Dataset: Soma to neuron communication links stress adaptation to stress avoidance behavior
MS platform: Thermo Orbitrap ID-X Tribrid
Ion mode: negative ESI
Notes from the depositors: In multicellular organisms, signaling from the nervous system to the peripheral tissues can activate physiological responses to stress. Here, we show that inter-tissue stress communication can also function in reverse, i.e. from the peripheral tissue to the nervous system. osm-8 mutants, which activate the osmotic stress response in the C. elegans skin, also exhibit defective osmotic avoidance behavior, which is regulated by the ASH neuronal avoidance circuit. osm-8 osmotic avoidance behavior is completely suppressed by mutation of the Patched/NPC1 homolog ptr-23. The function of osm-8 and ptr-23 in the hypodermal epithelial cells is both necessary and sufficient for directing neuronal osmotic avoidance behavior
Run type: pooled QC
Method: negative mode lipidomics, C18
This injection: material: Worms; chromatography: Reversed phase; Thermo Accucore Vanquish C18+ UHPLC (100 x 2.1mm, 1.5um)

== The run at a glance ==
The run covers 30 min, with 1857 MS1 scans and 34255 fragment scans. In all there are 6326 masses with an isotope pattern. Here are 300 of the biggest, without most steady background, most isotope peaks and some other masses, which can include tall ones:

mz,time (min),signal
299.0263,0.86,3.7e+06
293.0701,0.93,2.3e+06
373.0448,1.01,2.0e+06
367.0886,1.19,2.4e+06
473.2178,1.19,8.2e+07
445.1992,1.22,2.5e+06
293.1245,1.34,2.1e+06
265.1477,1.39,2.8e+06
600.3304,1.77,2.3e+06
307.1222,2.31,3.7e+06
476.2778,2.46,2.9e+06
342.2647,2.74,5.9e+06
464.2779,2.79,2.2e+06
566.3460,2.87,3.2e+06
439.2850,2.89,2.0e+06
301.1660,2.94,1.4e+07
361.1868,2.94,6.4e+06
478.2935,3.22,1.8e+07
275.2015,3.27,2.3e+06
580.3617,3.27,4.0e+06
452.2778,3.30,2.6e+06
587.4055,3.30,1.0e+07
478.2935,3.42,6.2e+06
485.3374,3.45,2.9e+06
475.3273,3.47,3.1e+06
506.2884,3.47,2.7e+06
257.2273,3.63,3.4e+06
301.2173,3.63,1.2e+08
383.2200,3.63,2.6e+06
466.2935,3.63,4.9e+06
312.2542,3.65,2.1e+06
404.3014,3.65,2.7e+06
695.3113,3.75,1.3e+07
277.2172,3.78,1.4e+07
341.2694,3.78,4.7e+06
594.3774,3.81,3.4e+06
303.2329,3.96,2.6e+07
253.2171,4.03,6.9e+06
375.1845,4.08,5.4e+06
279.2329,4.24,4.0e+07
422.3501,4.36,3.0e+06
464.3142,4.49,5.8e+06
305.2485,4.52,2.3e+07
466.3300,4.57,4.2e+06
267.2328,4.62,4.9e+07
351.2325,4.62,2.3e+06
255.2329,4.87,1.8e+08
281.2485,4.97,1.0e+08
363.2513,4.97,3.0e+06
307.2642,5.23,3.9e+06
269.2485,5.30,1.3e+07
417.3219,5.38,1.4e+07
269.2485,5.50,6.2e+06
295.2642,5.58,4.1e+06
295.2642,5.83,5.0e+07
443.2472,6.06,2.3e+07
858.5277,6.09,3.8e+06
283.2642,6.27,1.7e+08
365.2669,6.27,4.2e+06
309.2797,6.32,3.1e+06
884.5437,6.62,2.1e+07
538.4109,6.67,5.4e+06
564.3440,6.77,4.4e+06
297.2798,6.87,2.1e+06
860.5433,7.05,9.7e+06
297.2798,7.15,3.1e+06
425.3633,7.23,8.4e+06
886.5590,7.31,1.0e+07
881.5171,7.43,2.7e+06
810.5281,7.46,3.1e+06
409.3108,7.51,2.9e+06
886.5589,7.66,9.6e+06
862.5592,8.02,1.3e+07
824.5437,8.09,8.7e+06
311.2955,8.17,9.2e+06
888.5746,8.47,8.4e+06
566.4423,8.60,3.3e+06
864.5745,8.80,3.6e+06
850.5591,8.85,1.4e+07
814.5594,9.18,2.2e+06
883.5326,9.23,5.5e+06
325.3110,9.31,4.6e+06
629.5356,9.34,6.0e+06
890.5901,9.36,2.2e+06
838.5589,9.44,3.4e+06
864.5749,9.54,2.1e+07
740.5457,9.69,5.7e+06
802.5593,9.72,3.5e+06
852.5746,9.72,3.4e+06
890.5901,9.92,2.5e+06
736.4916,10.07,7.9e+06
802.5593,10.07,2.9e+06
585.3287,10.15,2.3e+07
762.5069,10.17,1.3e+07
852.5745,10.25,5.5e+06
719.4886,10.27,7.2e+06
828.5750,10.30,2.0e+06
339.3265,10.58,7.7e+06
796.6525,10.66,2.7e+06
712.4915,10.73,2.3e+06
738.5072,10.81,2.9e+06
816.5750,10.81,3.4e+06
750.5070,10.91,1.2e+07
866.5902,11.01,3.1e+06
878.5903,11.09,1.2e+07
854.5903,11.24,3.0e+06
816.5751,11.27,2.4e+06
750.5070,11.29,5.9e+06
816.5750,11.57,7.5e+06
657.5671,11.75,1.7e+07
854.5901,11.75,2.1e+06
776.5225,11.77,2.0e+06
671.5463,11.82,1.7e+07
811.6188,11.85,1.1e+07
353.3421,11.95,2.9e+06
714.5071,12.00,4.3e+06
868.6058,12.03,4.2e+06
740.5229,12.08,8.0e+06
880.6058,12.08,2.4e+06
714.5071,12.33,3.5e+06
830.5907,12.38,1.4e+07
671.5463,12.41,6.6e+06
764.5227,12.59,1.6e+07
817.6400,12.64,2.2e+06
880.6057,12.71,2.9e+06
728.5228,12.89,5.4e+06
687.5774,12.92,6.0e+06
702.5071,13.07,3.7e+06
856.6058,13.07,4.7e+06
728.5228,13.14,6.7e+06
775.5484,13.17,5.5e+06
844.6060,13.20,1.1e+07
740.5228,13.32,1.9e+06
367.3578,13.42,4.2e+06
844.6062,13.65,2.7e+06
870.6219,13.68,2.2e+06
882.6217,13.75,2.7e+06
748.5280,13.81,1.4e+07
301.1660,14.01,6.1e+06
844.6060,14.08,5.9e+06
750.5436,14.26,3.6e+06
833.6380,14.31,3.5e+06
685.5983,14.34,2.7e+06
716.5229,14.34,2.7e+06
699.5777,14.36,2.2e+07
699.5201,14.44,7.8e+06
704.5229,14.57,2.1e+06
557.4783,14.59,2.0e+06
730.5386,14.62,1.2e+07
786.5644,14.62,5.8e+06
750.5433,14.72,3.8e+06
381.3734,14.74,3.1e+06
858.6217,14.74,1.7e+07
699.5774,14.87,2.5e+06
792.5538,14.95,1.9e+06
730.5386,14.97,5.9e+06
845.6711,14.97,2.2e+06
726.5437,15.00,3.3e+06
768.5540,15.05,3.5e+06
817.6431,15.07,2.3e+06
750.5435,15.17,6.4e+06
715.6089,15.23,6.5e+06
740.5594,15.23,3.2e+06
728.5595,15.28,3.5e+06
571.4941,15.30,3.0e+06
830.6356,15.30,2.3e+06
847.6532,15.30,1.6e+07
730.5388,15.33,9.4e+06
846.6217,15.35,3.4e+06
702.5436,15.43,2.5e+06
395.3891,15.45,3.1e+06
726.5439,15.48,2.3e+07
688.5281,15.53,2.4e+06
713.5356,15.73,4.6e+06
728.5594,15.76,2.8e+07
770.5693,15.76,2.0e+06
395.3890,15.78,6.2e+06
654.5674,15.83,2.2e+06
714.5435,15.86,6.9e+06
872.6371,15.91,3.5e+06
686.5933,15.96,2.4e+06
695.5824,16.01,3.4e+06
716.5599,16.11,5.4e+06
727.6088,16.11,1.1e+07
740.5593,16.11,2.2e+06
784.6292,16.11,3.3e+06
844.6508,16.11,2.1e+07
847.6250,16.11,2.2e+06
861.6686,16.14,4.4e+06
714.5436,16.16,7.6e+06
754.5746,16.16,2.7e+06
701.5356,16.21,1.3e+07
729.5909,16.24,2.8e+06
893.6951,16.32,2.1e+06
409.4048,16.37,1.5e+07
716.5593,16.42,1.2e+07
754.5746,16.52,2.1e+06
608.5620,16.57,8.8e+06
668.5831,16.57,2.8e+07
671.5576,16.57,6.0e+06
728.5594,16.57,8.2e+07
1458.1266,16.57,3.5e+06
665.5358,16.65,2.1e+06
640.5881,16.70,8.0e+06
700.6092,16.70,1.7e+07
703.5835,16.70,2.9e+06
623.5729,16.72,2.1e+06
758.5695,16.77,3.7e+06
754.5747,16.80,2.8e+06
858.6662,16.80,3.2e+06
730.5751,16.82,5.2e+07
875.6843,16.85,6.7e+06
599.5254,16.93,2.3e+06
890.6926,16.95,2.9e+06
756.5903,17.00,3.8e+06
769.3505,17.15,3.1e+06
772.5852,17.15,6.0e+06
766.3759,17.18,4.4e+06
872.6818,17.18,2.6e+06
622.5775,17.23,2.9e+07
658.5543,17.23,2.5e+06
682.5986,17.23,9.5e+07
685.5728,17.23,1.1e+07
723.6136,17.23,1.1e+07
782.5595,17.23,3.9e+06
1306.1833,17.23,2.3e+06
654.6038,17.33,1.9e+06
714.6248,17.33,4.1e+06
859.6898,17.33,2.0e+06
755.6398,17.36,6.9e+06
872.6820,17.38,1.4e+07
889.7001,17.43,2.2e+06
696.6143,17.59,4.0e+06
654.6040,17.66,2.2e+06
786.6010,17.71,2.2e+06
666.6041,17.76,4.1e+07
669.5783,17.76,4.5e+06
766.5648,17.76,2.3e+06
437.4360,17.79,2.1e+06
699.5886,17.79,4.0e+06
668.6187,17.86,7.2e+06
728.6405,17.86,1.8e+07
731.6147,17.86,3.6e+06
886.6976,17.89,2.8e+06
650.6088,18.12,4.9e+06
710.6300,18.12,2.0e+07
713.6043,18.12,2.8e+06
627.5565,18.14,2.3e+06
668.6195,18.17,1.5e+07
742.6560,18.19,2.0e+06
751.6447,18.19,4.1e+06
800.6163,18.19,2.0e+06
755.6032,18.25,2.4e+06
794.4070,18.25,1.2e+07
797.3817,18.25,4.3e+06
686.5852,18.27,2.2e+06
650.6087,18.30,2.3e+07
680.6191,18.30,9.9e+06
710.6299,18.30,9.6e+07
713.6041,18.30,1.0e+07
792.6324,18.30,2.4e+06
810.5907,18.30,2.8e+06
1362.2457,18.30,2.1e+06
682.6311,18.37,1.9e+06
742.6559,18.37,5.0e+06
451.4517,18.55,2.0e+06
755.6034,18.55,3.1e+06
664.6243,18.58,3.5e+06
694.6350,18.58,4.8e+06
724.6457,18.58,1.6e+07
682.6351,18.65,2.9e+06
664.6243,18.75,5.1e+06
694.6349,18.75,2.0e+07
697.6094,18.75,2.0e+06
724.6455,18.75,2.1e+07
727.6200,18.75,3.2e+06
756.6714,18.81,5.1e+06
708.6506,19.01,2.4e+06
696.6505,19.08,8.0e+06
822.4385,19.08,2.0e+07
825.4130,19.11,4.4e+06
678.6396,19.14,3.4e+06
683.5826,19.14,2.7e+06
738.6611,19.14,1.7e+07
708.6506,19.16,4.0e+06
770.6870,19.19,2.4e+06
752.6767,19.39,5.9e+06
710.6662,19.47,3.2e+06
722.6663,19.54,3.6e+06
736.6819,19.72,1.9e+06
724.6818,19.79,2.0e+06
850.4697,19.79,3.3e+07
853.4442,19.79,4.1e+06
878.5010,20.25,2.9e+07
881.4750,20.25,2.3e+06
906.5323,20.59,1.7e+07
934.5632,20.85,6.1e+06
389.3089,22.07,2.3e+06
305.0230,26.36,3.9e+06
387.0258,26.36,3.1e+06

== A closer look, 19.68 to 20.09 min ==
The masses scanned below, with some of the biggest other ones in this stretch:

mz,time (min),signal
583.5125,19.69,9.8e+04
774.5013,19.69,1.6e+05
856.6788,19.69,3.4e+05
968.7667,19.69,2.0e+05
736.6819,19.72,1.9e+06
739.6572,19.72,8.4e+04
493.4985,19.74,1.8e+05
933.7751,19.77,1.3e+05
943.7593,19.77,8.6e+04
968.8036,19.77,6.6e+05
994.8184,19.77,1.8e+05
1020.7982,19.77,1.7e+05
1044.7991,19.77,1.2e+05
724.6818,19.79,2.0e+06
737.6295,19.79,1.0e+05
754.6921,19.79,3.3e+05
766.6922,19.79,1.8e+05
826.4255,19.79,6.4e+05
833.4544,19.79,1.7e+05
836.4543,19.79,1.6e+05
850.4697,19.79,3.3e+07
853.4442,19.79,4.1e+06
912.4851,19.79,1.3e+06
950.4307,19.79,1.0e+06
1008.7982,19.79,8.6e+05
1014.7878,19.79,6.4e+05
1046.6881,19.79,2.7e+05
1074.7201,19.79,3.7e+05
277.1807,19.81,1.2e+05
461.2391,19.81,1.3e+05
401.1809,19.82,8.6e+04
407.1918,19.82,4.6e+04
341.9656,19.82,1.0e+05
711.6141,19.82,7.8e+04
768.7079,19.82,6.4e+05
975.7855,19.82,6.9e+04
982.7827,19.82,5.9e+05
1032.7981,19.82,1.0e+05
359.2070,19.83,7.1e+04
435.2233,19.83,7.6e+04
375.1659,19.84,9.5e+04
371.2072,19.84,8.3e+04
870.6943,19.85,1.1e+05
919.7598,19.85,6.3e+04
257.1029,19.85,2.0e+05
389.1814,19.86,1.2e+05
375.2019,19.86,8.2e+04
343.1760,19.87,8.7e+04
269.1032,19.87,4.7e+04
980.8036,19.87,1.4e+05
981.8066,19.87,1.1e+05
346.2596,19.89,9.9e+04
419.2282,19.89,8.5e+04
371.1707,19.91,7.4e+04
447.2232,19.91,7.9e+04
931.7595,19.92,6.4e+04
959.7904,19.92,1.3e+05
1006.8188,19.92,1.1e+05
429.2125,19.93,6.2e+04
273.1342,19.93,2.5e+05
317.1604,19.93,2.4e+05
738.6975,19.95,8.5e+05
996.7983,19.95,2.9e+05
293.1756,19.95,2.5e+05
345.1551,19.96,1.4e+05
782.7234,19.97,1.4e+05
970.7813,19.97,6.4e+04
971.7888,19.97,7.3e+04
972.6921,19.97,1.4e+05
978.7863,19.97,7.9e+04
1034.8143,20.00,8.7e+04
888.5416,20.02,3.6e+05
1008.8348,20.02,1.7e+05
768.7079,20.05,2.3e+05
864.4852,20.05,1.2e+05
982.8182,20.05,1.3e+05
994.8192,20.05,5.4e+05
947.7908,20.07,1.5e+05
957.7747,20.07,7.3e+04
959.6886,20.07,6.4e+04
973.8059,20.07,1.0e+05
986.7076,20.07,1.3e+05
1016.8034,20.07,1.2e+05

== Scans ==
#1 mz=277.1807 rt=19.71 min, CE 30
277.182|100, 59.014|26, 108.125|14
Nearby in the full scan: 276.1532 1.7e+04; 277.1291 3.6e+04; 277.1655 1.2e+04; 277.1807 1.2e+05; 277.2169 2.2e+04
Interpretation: Tentative composition C17H25O3-. A better scan would help confirm this. Estimated probability 0.87.
Annotated peaks:
m/z 59.014 C2H3O2-
m/z 277.182 C17H25O3- (precursor)

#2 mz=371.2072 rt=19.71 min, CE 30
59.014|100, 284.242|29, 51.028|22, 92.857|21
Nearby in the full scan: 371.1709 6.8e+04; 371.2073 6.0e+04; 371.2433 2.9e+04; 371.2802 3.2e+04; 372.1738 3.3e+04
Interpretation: Tentative composition C19H31O7-. Estimated probability 0.90. The spectrum may be mixed.
Annotated peaks:
m/z 59.014 C2H3O2-

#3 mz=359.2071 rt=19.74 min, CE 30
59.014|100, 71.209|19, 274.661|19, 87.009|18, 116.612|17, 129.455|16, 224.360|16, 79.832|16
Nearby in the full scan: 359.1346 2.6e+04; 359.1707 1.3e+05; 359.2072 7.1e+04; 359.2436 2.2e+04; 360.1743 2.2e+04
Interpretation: Ion formula C18H31O7-; adduct and structure open. Estimated probability 0.98. The spectrum may be mixed.
Annotated peaks:
m/z 59.014 C2H3O2-
m/z 87.009 C3H3O3-

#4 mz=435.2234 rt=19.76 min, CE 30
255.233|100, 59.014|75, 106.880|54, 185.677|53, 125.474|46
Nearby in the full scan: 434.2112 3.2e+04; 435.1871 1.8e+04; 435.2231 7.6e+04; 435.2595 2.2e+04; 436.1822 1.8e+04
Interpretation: Tentative composition C20H35O10-. A better scan would help confirm this. Estimated probability 0.83.
Annotated peaks:
m/z 59.014 C2H3O2-
m/z 255.233 C16H31O2- (loss of C4H4O8)

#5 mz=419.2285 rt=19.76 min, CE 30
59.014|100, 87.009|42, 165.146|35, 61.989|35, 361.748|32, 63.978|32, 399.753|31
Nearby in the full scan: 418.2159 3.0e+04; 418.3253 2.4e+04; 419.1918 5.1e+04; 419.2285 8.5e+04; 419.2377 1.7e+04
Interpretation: Ion formula C20H35O9-; adduct and structure open. A better scan would help confirm this. Much of the strong signal is not assigned to this ion. The spectrum may be mixed.

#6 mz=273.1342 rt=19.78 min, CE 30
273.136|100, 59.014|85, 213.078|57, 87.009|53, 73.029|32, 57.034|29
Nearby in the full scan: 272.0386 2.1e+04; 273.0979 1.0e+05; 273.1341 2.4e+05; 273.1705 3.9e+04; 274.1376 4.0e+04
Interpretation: Ion C13H21O6-, likely [M-H]- of C13H22O6; structure open. Estimated probability 0.83.
Annotated peaks:
m/z 57.034 C3H5O-
m/z 59.014 C2H3O2-
m/z 73.029 C3H5O2-
m/z 87.009 C3H3O3- (loss of C10H18O3)
m/z 213.078 C10H13O5- (loss of C3H8O)
m/z 273.136 C13H21O6- (precursor)

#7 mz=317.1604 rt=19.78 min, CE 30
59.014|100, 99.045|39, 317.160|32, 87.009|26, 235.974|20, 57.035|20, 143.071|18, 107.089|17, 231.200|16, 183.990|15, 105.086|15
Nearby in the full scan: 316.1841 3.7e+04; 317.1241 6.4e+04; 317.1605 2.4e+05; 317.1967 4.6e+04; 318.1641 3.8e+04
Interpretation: Tentative composition C15H25O7-. Estimated probability 0.84.
Annotated peaks:
m/z 57.035 C3H5O-
m/z 59.014 C2H3O2-
m/z 87.009 C3H3O3-
m/z 99.045 C5H7O2-
m/z 143.071 C7H11O3- (loss of C8H14O4)
m/z 317.160 C15H25O7- (precursor)

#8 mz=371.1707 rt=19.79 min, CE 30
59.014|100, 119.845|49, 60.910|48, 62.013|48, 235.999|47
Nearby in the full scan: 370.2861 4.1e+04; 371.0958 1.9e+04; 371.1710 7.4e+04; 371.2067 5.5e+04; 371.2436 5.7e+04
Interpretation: Tentative composition C18H27O8-. Much of the strong signal is not assigned to this ion. The spectrum may be mixed.

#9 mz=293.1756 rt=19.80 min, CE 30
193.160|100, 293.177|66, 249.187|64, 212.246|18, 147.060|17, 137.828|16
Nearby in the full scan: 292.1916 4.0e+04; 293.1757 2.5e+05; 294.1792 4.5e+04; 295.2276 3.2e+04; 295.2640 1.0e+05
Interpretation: Ion C17H25O4-, likely [M-H]- of C17H26O4; structure open. Estimated probability 0.81.
Annotated peaks:
m/z 193.160 C13H21O- (loss of C4H4O3)
m/z 249.187 C16H25O2- (loss of CO2)
m/z 293.177 C17H25O4- (precursor)

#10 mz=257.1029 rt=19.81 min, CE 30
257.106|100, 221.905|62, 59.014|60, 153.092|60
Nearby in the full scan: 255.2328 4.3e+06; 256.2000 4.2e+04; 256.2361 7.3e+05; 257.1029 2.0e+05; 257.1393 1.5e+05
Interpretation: Ion formula C12H17O6-; adduct and structure open. Estimated probability 0.90. The spectrum may be mixed.
Annotated peaks:
m/z 59.014 C2H3O2- (loss of C10H14O4)
m/z 153.092 C9H13O2- (loss of C3H4O4)
m/z 257.106 C12H17O6- (precursor)

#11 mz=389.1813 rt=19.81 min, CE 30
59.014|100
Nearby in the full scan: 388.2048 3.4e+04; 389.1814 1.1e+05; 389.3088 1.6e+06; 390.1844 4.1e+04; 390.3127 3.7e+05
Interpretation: Tentative composition C18H29O9-. Estimated probability 0.67. The spectrum may be mixed.
Annotated peaks:
m/z 59.014 C2H3O2-

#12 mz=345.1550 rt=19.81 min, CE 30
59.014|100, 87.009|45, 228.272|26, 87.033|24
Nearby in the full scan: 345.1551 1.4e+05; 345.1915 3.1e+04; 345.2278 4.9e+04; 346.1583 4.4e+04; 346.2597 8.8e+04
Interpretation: Tentative composition C16H25O8-. Estimated probability 0.85.
Annotated peaks:
m/z 59.014 C2H3O2-
m/z 87.009 C3H3O3-

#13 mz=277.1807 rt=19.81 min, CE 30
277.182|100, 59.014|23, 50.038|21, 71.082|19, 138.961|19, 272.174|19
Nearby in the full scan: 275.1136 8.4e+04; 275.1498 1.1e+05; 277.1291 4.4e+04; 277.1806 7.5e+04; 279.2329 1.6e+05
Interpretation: Tentative composition C17H25O3-.

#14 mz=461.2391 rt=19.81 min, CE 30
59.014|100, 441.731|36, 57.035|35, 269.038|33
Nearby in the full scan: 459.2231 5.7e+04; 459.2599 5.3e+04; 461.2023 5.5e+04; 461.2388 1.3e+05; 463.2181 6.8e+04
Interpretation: Tentative composition C22H37O10-. A better scan would help confirm this. Estimated probability 0.88.
Annotated peaks:
m/z 57.035 C3H5O-
m/z 59.014 C2H3O2-

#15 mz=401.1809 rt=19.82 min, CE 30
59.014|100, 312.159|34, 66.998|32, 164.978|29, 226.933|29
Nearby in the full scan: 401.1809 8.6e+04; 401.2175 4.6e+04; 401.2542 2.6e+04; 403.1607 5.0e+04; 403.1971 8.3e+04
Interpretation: Ion formula C19H29O9-; adduct and structure open. A better scan would help confirm this.

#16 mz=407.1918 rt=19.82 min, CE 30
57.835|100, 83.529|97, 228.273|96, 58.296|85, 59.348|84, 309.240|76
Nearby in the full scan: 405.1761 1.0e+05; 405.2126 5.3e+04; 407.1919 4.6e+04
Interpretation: Tentative composition C18H31O10-. A better scan would help confirm this. Much of the strong signal is not assigned to this ion.

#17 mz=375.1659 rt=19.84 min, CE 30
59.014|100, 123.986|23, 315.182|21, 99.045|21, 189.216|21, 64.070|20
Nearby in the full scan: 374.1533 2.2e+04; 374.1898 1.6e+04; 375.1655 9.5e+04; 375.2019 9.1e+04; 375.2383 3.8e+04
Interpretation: Tentative composition C17H27O9-. Another ion of the same compound would help confirm this. Estimated probability 0.90. The spectrum may be mixed.
Annotated peaks:
m/z 59.014 C2H3O2-
m/z 99.045 C5H7O2-

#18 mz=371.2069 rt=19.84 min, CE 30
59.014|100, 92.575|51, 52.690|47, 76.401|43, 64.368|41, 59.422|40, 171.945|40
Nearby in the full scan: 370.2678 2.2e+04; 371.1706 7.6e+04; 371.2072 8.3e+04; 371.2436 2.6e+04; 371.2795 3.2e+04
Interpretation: Tentative composition C19H31O7-. A better scan would help confirm this. Much of the strong signal is not assigned to this ion. The spectrum may be mixed.

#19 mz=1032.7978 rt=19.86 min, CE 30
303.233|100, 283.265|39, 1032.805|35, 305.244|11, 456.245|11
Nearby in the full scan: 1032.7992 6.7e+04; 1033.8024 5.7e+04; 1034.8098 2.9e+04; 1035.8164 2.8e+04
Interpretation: Tentative composition C61H111NO9P-. A better scan would help confirm this. Estimated probability 0.70.
Annotated peaks:
m/z 303.233 C20H31O2-
m/z 1032.805 C61H111NO9P- (precursor)
Structure candidates for C61H112NO9P [M-H]-, most likely first:
CCCCCC=CCC=CCC=CCC=CCCCC(=O)OC(COC(=O)CCCCCCCCCCCCCCCCC)COP(=O)(O)OCCNC(=O)CCCCCCCCCCCCCCCCC 0.18
CCC=CCC=CCC=CCC=CCCCCCCC(=O)OC(COC(=O)CCCCCCCCCCCCCCCCC)COP(=O)(O)OCCNC(=O)CCCCCCCCCCCCCCCCC 0.04
not listed 0.78

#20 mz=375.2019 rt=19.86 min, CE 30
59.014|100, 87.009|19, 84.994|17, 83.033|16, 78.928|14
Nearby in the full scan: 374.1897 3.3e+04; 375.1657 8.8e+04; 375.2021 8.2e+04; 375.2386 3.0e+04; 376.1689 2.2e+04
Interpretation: Ion formula C18H31O8-; adduct and structure open. Estimated probability 0.91.
Annotated peaks:
m/z 59.014 C2H3O2-
m/z 87.009 C3H3O3-

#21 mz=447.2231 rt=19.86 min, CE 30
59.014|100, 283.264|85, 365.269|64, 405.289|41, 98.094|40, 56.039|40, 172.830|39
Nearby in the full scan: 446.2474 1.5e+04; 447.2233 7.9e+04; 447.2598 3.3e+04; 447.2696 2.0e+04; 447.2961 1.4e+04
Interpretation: Tentative composition C21H35O10-.

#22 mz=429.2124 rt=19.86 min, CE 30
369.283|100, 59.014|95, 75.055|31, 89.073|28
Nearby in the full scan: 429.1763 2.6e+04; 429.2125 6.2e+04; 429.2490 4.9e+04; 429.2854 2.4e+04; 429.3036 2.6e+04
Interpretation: Tentative composition C21H33O9-. Another ion of the same compound would help confirm this. Much of the strong signal is not assigned to this ion. The spectrum may be mixed.

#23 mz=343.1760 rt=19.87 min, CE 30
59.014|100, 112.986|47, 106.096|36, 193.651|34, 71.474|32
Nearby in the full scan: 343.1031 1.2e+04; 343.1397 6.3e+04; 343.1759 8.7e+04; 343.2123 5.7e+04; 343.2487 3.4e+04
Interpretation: Tentative composition C17H27O7-. Much of the strong signal is not assigned to this ion. The spectrum may be mixed.

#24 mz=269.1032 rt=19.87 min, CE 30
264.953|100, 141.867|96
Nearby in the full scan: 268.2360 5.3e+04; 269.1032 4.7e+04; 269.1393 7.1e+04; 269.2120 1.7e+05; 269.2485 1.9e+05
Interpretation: Tentative composition C13H17O6-. A better scan would help confirm this. The spectrum may be mixed.

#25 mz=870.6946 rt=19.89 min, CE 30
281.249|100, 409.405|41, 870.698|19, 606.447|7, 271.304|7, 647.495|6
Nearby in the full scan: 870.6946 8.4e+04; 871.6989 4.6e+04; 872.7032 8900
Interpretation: Ion C50H97NO8P-, likely [M-H]- of C50H98NO8P; structure open. Estimated probability 0.97. Class: Glycerophospholipids.
Annotated peaks:
m/z 281.249 C18H33O2-
m/z 409.405 C27H53O2-
m/z 870.698 C50H97NO8P- (precursor)

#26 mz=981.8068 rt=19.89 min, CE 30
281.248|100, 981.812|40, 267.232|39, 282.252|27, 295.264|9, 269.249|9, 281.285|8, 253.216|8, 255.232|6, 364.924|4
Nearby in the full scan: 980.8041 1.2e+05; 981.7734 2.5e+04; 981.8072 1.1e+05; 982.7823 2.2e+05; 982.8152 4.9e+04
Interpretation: Ion C58H111NO8P-, likely [M-H]- of C58H112NO8P; structure open. Estimated probability 0.75. Class: Glycerophospholipids. The selected precursor is its M+1 isotope peak.

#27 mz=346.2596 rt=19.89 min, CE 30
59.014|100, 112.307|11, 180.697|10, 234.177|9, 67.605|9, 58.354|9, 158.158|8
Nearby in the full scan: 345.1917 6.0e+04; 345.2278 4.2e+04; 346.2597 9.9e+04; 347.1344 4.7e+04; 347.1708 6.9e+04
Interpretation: Ion formula C18H36NO5-; adduct and structure open. Estimated probability 0.97.
Annotated peaks:
m/z 59.014 C2H3O2-

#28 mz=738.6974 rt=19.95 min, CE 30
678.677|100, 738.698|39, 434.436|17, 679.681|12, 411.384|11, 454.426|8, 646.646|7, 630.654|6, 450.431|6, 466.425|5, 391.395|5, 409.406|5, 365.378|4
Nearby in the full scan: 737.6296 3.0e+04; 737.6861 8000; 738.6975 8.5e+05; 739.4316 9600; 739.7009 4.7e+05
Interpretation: Ion formula C46H92NO5-; adduct and structure open. Estimated probability 1.00.
Annotated peaks:
m/z 365.378 C25H49O-
m/z 391.395 C27H51O-
m/z 409.406 C27H53O2-
m/z 411.384 C26H51O3-
m/z 434.436 C29H56NO-
m/z 450.431 C29H56NO2-
m/z 454.426 C28H56NO3-
m/z 466.425 C29H56NO3-
m/z 630.654 C43H84NO- (loss of C3H8O4)
m/z 678.677 C44H88NO3- (loss of C2H4O2)
m/z 738.698 C46H92NO5- (precursor)

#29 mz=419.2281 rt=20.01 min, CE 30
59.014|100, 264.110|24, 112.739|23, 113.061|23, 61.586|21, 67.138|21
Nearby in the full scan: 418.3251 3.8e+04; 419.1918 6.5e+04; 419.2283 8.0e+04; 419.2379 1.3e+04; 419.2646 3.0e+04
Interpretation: Tentative composition C20H35O9-. Estimated probability 0.54. The spectrum may be mixed.
Annotated peaks:
m/z 59.014 C2H3O2-
m/z 113.061 C6H9O2-

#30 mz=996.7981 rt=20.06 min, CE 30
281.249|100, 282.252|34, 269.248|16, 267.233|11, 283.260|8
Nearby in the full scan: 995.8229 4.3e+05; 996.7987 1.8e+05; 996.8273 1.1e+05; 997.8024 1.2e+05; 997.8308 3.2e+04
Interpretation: Ion C58H111NO9P-, likely [M-H]- of C58H112NO9P; structure open. Estimated probability 0.79.
Annotated peaks:
m/z 267.233 C17H31O2-
m/z 269.248 C17H33O2-
m/z 281.249 C18H33O2-
Structure candidates for C58H112NO9P [M-H]-, most likely first:
CCCCCCC=CCCCCCCCCCC(=O)OCC(COP(=O)(O)OCCNC(=O)CCCCCCCCCCCCCCCCC)OC(=O)CCCCCCCCCCCCCCCC 0.22
CCCCCCCCC=CCCCCCCCC(=O)OC(COC(=O)CCCCCCCCCCCCCCCC)COP(=O)(O)OCCNC(=O)CCCCCCCCCCCCCCCCC 0.17
not listed 0.61

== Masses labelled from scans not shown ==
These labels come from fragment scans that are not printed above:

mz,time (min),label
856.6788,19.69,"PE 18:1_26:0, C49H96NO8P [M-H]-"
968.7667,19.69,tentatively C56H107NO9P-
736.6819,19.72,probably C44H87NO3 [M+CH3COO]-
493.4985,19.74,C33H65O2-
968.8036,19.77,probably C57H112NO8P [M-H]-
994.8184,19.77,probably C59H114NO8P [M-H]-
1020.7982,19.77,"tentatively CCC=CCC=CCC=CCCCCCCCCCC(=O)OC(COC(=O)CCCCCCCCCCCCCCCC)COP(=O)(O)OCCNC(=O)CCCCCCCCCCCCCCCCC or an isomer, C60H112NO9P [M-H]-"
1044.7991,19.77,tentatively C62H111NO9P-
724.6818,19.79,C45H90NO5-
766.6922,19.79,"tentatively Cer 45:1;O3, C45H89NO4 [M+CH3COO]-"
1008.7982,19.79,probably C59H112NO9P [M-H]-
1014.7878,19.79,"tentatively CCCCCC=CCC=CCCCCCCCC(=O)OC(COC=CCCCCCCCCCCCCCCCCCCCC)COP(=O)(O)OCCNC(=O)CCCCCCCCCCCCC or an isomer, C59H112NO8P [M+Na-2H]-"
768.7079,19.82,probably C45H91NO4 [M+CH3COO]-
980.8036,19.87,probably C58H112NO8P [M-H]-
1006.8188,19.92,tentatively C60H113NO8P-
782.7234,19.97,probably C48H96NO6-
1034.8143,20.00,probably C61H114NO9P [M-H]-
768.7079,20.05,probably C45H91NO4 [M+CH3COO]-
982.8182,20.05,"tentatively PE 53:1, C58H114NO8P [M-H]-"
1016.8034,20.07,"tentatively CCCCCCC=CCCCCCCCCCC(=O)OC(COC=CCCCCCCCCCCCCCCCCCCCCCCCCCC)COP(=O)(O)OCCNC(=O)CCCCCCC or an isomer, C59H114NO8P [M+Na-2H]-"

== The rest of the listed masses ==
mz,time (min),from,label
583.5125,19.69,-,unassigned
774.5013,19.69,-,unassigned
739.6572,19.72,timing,probably [M+NO3]- of the molecule that gives 736.6819 (C44H87NO3)
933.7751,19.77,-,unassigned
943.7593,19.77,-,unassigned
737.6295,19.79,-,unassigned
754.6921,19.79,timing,probably [M+HCOO]- of the molecule that gives 768.7079 (C45H91NO4)
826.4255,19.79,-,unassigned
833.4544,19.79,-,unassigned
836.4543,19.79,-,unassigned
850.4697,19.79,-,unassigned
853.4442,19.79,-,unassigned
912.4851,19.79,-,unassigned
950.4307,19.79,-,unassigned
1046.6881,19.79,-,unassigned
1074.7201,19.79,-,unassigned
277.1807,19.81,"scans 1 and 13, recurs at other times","tentatively C17H25O3- (perhaps background, or a peak's tail)"
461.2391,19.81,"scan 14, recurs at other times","tentatively C22H37O10- (perhaps background, or a peak's tail)"
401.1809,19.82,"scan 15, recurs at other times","probably C19H29O9- (perhaps background, or a peak's tail)"
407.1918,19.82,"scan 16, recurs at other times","tentatively C18H31O10- (the spectrum may be mixed) (perhaps background, or a peak's tail)"
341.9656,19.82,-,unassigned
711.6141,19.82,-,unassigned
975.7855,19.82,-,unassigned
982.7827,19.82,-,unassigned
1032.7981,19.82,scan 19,tentatively C61H111NO9P-
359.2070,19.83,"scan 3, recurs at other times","C18H31O7- (the spectrum may be mixed) (perhaps background, or a peak's tail)"
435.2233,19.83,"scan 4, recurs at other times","tentatively C20H35O10- (perhaps background, or a peak's tail)"
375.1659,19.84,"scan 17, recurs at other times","tentatively C17H27O9- (the spectrum may be mixed) (perhaps background, or a peak's tail)"
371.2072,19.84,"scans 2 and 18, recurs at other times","tentatively C19H31O7- (the spectrum may be mixed) (perhaps background, or a peak's tail)"
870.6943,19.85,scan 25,probably C50H98NO8P [M-H]-
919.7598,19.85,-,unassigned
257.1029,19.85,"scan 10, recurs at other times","C12H17O6- (the spectrum may be mixed) (perhaps background, or a peak's tail)"
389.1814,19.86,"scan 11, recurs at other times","tentatively C18H29O9- (the spectrum may be mixed) (perhaps background, or a peak's tail)"
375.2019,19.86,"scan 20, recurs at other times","C18H31O8- (perhaps background, or a peak's tail)"
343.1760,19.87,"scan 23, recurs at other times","tentatively C17H27O7- (the spectrum may be mixed) (perhaps background, or a peak's tail)"
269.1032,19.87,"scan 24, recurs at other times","tentatively C13H17O6- (the spectrum may be mixed) (perhaps background, or a peak's tail)"
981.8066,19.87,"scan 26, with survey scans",probably an isotope peak of 980.8036
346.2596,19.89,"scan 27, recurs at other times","C18H36NO5- (perhaps background, or a peak's tail)"
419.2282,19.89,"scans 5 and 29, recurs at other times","probably C20H35O9- (the spectrum may be mixed) (perhaps background, or a peak's tail)"
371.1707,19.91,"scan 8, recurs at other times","tentatively C18H27O8- (the spectrum may be mixed) (perhaps background, or a peak's tail)"
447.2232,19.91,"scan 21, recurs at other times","tentatively C21H35O10- (perhaps background, or a peak's tail)"
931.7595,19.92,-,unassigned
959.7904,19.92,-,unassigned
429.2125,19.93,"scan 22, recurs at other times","tentatively C21H33O9- (the spectrum may be mixed) (perhaps background, or a peak's tail)"
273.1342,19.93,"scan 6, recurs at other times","probably C13H22O6 [M-H]- (perhaps background, or a peak's tail)"
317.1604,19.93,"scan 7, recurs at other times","tentatively C15H25O7- (perhaps background, or a peak's tail)"
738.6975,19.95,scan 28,C46H92NO5-
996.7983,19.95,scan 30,probably C58H112NO9P [M-H]-
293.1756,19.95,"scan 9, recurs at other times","probably C17H26O4 [M-H]- (perhaps background, or a peak's tail)"
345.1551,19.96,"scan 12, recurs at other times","tentatively C16H25O8- (perhaps background, or a peak's tail)"
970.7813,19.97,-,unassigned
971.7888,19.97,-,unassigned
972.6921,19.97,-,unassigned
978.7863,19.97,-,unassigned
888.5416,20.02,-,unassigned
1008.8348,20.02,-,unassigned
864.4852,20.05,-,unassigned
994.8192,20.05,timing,probably [M-H]- of the molecule that gives 1016.8034 (C59H114NO8P)
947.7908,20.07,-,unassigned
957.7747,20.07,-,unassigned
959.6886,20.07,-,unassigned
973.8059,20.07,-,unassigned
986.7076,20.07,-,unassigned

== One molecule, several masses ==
- At 19.72 min, 2 masses probably come from one molecule, C44H87NO3: 736.6819 [M+CH3COO]- and 739.6572 [M+NO3]-.
- At 19.82 min, 2 masses probably come from one molecule, C45H91NO4: 768.7079 [M+CH3COO]- and 754.6921 [M+HCOO]-.
- At 20.07 min, 2 masses probably come from one molecule, tentatively CCCCCCC=CCCCCCCCCCC(=O)OC(COC=CCCCCCCCCCCCCCCCCCCCCCCCCCC)COP(=O)(O)OCCNC(=O)CCCCCCC or an isomer (C59H114NO8P): 1016.8034 [M+Na-2H]- and 994.8192 [M-H]-.